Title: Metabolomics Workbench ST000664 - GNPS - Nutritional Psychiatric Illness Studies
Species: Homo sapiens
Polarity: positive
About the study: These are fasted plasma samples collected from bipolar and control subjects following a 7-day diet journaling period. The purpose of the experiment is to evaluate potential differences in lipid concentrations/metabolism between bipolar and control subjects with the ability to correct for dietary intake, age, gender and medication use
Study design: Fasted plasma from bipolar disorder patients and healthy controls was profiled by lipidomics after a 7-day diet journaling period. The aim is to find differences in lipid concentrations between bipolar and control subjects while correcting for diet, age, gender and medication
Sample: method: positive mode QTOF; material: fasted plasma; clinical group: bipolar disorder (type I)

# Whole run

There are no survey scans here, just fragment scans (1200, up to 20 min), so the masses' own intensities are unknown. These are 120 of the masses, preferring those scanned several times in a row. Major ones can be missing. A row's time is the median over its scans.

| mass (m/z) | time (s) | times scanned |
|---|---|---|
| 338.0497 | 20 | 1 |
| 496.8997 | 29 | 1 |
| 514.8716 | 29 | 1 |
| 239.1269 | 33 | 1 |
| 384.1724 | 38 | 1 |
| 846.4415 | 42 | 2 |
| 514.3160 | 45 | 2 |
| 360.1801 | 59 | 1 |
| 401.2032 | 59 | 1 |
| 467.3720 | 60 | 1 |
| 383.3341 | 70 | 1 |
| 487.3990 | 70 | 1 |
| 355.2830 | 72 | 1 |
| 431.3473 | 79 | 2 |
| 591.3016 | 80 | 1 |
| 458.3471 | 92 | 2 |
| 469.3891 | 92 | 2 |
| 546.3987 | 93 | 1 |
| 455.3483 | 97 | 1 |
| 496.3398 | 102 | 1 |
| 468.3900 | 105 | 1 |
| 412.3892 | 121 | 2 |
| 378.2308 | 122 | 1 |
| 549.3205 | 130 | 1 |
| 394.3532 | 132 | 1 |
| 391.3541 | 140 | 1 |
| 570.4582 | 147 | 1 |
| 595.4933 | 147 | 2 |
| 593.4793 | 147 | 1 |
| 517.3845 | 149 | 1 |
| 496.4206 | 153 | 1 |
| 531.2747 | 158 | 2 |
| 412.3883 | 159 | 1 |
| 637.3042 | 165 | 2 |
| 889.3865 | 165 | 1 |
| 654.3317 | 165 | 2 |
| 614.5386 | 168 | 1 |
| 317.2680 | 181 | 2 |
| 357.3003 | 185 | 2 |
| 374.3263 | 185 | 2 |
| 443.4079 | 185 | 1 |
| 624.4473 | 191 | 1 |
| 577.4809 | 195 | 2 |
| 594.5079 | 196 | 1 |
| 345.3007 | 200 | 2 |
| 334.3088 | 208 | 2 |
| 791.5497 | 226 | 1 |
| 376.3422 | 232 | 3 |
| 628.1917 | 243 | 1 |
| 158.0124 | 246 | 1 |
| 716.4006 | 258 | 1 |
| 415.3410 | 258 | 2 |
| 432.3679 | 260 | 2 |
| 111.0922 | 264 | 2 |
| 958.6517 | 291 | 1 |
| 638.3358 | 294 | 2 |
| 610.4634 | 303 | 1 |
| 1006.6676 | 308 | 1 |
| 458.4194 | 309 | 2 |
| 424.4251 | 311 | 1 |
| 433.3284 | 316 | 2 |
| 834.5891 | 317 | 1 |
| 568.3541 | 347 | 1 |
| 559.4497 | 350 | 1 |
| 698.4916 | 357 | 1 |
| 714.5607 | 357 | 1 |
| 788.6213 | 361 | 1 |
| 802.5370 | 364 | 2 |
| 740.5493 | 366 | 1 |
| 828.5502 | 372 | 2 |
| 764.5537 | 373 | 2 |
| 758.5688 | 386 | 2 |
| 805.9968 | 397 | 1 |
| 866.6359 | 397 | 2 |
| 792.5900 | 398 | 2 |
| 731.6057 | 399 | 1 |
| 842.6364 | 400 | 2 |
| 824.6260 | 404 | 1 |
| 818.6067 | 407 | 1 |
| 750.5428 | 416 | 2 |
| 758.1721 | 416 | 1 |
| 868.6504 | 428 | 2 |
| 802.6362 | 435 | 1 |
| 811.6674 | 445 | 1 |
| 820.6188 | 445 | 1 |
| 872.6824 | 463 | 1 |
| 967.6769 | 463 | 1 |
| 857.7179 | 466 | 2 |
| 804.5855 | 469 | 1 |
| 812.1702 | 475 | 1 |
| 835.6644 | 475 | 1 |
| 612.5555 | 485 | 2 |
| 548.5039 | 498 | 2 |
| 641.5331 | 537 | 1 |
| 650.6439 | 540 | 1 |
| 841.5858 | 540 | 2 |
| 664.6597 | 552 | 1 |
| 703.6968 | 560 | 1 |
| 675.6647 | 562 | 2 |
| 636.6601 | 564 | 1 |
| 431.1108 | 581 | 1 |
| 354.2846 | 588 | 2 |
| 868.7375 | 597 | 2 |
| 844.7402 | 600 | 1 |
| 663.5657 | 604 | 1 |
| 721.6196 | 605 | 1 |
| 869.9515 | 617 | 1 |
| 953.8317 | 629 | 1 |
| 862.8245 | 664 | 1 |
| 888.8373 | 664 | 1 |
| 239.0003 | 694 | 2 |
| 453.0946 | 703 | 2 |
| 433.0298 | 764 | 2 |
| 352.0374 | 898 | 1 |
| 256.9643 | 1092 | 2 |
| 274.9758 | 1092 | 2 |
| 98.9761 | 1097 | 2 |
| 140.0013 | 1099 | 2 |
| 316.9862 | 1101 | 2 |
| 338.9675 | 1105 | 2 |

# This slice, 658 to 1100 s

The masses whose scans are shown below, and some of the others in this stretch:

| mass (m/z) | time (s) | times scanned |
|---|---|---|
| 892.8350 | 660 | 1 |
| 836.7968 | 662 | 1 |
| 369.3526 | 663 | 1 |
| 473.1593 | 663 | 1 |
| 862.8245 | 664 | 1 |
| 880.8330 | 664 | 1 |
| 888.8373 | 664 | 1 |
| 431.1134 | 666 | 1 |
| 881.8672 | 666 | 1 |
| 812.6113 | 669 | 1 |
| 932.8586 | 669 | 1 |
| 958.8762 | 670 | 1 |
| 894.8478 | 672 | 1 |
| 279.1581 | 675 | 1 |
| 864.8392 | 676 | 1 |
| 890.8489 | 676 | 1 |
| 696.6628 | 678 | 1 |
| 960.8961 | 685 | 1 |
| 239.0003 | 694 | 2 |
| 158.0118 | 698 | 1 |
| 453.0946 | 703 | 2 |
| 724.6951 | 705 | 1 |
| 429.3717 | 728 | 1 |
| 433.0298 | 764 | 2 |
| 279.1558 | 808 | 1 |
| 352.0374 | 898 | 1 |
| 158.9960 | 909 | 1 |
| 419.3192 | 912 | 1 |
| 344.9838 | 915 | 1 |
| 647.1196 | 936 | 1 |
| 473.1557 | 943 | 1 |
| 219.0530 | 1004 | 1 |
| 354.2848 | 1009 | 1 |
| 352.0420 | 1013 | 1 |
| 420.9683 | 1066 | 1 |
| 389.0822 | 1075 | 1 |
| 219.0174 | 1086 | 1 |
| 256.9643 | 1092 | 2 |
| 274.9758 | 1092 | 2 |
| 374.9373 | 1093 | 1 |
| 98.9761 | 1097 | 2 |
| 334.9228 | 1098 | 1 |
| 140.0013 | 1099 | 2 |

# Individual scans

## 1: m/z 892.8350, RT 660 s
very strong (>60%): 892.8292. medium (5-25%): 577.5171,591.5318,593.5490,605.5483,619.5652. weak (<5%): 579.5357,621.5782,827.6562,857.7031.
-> [M+NH4]+ of TG 53:1, C56H106O6 (rule-based lipid annotation).
Peaks: 892.8292 = C56H110NO6+ (precursor); 621.5782 = C40H77O4+; 619.5652 = C40H75O4+; 605.5483 = C39H73O4+; 593.5490 = C38H73O4+; 591.5318 = C38H71O4+; 579.5357 = C37H71O4+; 577.5171 = C37H69O4+

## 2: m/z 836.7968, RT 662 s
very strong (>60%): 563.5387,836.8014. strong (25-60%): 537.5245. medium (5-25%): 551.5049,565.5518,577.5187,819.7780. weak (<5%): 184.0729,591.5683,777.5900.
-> Best ion formula, uncertain: C53H106NO5+.
Peaks: 836.8014 = C53H106NO5+ (precursor); 819.7780 = C53H103O5+; 591.5683 = C39H75O3+; 565.5518 = C37H73O3+; 563.5387 = C37H71O3+; 551.5049 = C35H67O4+; 537.5245 = C35H69O3+

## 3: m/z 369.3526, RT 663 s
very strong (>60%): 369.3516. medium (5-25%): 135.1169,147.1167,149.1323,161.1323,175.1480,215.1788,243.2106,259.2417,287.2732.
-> Ion formula C27H45+; adduct and structure open. Confidence 1.00.
Peaks: 369.3516 = C27H45+ (precursor); 287.2732 = C21H35+; 259.2417 = C19H31+; 243.2106 = C18H27+; 215.1788 = C16H23+; 175.1480 = C13H19+; 161.1323 = C12H17+; 149.1323 = C11H17+; 147.1167 = C11H15+; 135.1169 = C10H15+

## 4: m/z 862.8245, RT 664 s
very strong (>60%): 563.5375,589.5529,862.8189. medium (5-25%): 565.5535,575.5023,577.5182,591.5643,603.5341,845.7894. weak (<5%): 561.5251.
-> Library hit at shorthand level: TG O-52:2 | C55H104O5 | [M+NH4]+.
Peaks: 862.8189 = C55H108NO5+ (precursor); 589.5529 = C39H73O3+; 577.5182 = C37H69O4+; 565.5535 = C37H73O3+; 563.5375 = C37H71O3+; 561.5251 = C37H69O3+

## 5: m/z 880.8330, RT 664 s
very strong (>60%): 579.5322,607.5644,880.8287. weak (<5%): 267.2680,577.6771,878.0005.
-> Level 3: TG 52:0 | C55H106O6 | [M+NH4]+.
Peaks: 880.8287 = C55H110NO6+ (precursor); 607.5644 = C39H75O4+; 579.5322 = C37H71O4+

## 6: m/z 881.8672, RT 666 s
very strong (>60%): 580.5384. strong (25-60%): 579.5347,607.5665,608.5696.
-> Best ion formula, uncertain: C55H113N2O5+. Another ion of the same compound would help confirm this. Confidence 0.67.

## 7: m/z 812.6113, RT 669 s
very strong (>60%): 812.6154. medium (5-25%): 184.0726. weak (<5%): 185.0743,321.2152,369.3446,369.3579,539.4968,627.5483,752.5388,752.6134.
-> Lipid: PC 38:3 (C46H86NO8P, [M+H]+).
Peaks: 812.6154 = C46H87NO8P+ (precursor); 184.0726 = C5H15NO4P+

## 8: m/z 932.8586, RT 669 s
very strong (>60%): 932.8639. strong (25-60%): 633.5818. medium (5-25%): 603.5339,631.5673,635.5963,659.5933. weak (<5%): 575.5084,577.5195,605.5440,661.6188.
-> Level 3: TG 56:2 | C59H110O6 | [M+NH4]+. Sum composition; the individual chains are not resolved.
Peaks: 932.8639 = C59H114NO6+ (precursor); 661.6188 = C43H81O4+; 659.5933 = C43H79O4+; 635.5963 = C41H79O4+; 633.5818 = C41H77O4+; 631.5673 = C41H75O4+; 603.5339 = C39H71O4+; 577.5195 = C37H69O4+; 575.5084 = C37H67O4+

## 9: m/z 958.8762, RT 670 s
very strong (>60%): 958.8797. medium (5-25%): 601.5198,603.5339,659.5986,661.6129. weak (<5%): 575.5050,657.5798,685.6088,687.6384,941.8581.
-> Level 3: TG 58:3 | C61H112O6 | [M+NH4]+.
Peaks: 958.8797 = C61H116NO6+ (precursor); 941.8581 = C61H113O6+; 685.6088 = C45H81O4+; 661.6129 = C43H81O4+; 659.5986 = C43H79O4+; 657.5798 = C43H77O4+; 603.5339 = C39H71O4+; 601.5198 = C39H69O4+; 575.5050 = C37H67O4+

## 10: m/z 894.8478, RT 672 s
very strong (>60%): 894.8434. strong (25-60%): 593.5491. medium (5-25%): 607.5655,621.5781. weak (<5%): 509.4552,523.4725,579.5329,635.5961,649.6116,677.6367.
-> Lipid: TG 53:0 (C56H108O6, [M+NH4]+).
Peaks: 894.8434 = C56H112NO6+ (precursor); 649.6116 = C42H81O4+; 635.5961 = C41H79O4+; 621.5781 = C40H77O4+; 607.5655 = C39H75O4+; 593.5491 = C38H73O4+; 579.5329 = C37H71O4+; 509.4552 = C32H61O4+

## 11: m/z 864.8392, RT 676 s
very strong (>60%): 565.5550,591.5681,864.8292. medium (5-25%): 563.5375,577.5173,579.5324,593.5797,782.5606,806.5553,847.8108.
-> Best ion formula, uncertain: C55H110NO5+.
Peaks: 864.8292 = C55H110NO5+ (precursor); 847.8108 = C55H107O5+; 591.5681 = C39H75O3+; 579.5324 = C37H71O4+; 565.5550 = C37H73O3+; 563.5375 = C37H71O3+

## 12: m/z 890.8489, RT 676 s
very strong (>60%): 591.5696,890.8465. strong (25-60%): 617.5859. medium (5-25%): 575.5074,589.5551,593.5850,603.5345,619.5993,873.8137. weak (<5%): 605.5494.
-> Best ion formula, uncertain: C57H112NO5+.
Peaks: 890.8465 = C57H112NO5+ (precursor); 619.5993 = C41H79O3+; 617.5859 = C41H77O3+; 605.5494 = C39H73O4+; 593.5850 = C39H77O3+; 591.5696 = C39H75O3+; 589.5551 = C39H73O3+

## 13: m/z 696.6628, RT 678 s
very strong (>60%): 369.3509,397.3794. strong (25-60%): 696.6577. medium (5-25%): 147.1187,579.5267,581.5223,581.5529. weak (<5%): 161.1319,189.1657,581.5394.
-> [M+NH4]+ of CE 20:1, C47H82O2 (rule-based lipid annotation).
Peaks: 369.3509 = C27H45+; 189.1657 = C14H21+

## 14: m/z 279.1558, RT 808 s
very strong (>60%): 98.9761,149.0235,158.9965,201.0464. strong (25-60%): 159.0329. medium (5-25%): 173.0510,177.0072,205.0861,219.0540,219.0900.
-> Reads as calcium adduct ion (CaC10H27N2O4+). Confidence 0.73.

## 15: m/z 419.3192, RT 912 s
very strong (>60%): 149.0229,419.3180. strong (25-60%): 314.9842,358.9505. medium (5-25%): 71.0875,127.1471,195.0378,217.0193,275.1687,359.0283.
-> Best ion formula, uncertain: C26H43O4+. This scan alone may not settle the call.

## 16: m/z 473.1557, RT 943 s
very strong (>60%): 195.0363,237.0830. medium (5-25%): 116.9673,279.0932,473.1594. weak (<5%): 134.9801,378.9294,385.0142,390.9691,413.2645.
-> The ion at 237.0830 would be the monomer if this is a proton-bound dimer. Candidate ion formulas, none certain: C23H25N2O9+ 0.12.

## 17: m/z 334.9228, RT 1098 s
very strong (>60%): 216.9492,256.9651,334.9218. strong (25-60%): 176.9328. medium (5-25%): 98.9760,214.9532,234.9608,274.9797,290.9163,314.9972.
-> Reads as inorganic or metal-containing ion. Confidence 0.80.

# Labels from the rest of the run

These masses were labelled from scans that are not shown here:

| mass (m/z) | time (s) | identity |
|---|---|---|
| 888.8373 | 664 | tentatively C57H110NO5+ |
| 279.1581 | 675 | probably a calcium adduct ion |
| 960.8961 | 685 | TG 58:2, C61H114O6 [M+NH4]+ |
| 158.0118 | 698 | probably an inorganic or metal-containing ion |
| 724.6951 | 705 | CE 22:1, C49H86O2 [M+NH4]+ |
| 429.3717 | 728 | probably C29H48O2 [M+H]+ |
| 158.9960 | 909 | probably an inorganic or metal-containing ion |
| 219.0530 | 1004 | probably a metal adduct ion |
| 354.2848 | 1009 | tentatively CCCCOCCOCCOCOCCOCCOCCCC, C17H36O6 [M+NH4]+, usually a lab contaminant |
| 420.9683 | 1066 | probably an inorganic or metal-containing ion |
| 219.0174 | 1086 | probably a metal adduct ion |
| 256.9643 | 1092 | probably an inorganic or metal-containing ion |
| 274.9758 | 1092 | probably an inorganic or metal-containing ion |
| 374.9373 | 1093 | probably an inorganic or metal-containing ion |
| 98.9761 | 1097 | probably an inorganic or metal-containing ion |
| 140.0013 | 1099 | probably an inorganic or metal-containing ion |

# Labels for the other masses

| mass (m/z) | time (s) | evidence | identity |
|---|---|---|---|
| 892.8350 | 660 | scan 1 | TG 53:1, C56H106O6 [M+NH4]+ |
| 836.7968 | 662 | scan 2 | tentatively C53H106NO5+ |
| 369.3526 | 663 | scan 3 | C27H45+ |
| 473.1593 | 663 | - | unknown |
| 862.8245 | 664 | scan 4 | putatively TG O-52:2, C55H104O5 [M+NH4]+ |
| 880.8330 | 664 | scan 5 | TG 52:0, C55H106O6 [M+NH4]+ |
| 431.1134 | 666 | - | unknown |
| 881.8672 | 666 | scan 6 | tentatively C55H113N2O5+ |
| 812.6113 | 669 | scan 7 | PC 38:3, C46H86NO8P [M+H]+ |
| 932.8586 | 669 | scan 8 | TG 56:2, C59H110O6 [M+NH4]+ |
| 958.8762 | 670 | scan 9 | TG 58:3, C61H112O6 [M+NH4]+ |
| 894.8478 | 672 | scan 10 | TG 53:0, C56H108O6 [M+NH4]+ |
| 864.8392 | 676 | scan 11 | tentatively C55H110NO5+ |
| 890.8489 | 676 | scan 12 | tentatively C57H112NO5+ |
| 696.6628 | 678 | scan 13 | CE 20:1, C47H82O2 [M+NH4]+ |
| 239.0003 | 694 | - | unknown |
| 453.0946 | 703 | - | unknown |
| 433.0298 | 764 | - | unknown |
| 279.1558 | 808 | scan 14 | probably a calcium adduct ion |
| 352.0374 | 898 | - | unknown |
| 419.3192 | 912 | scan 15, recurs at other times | tentatively C26H43O4+ (perhaps background, or a peak's tail) |
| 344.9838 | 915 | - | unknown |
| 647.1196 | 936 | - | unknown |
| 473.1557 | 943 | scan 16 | unknown |
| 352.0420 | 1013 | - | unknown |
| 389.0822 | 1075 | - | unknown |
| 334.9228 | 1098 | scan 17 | probably an inorganic or metal-containing ion |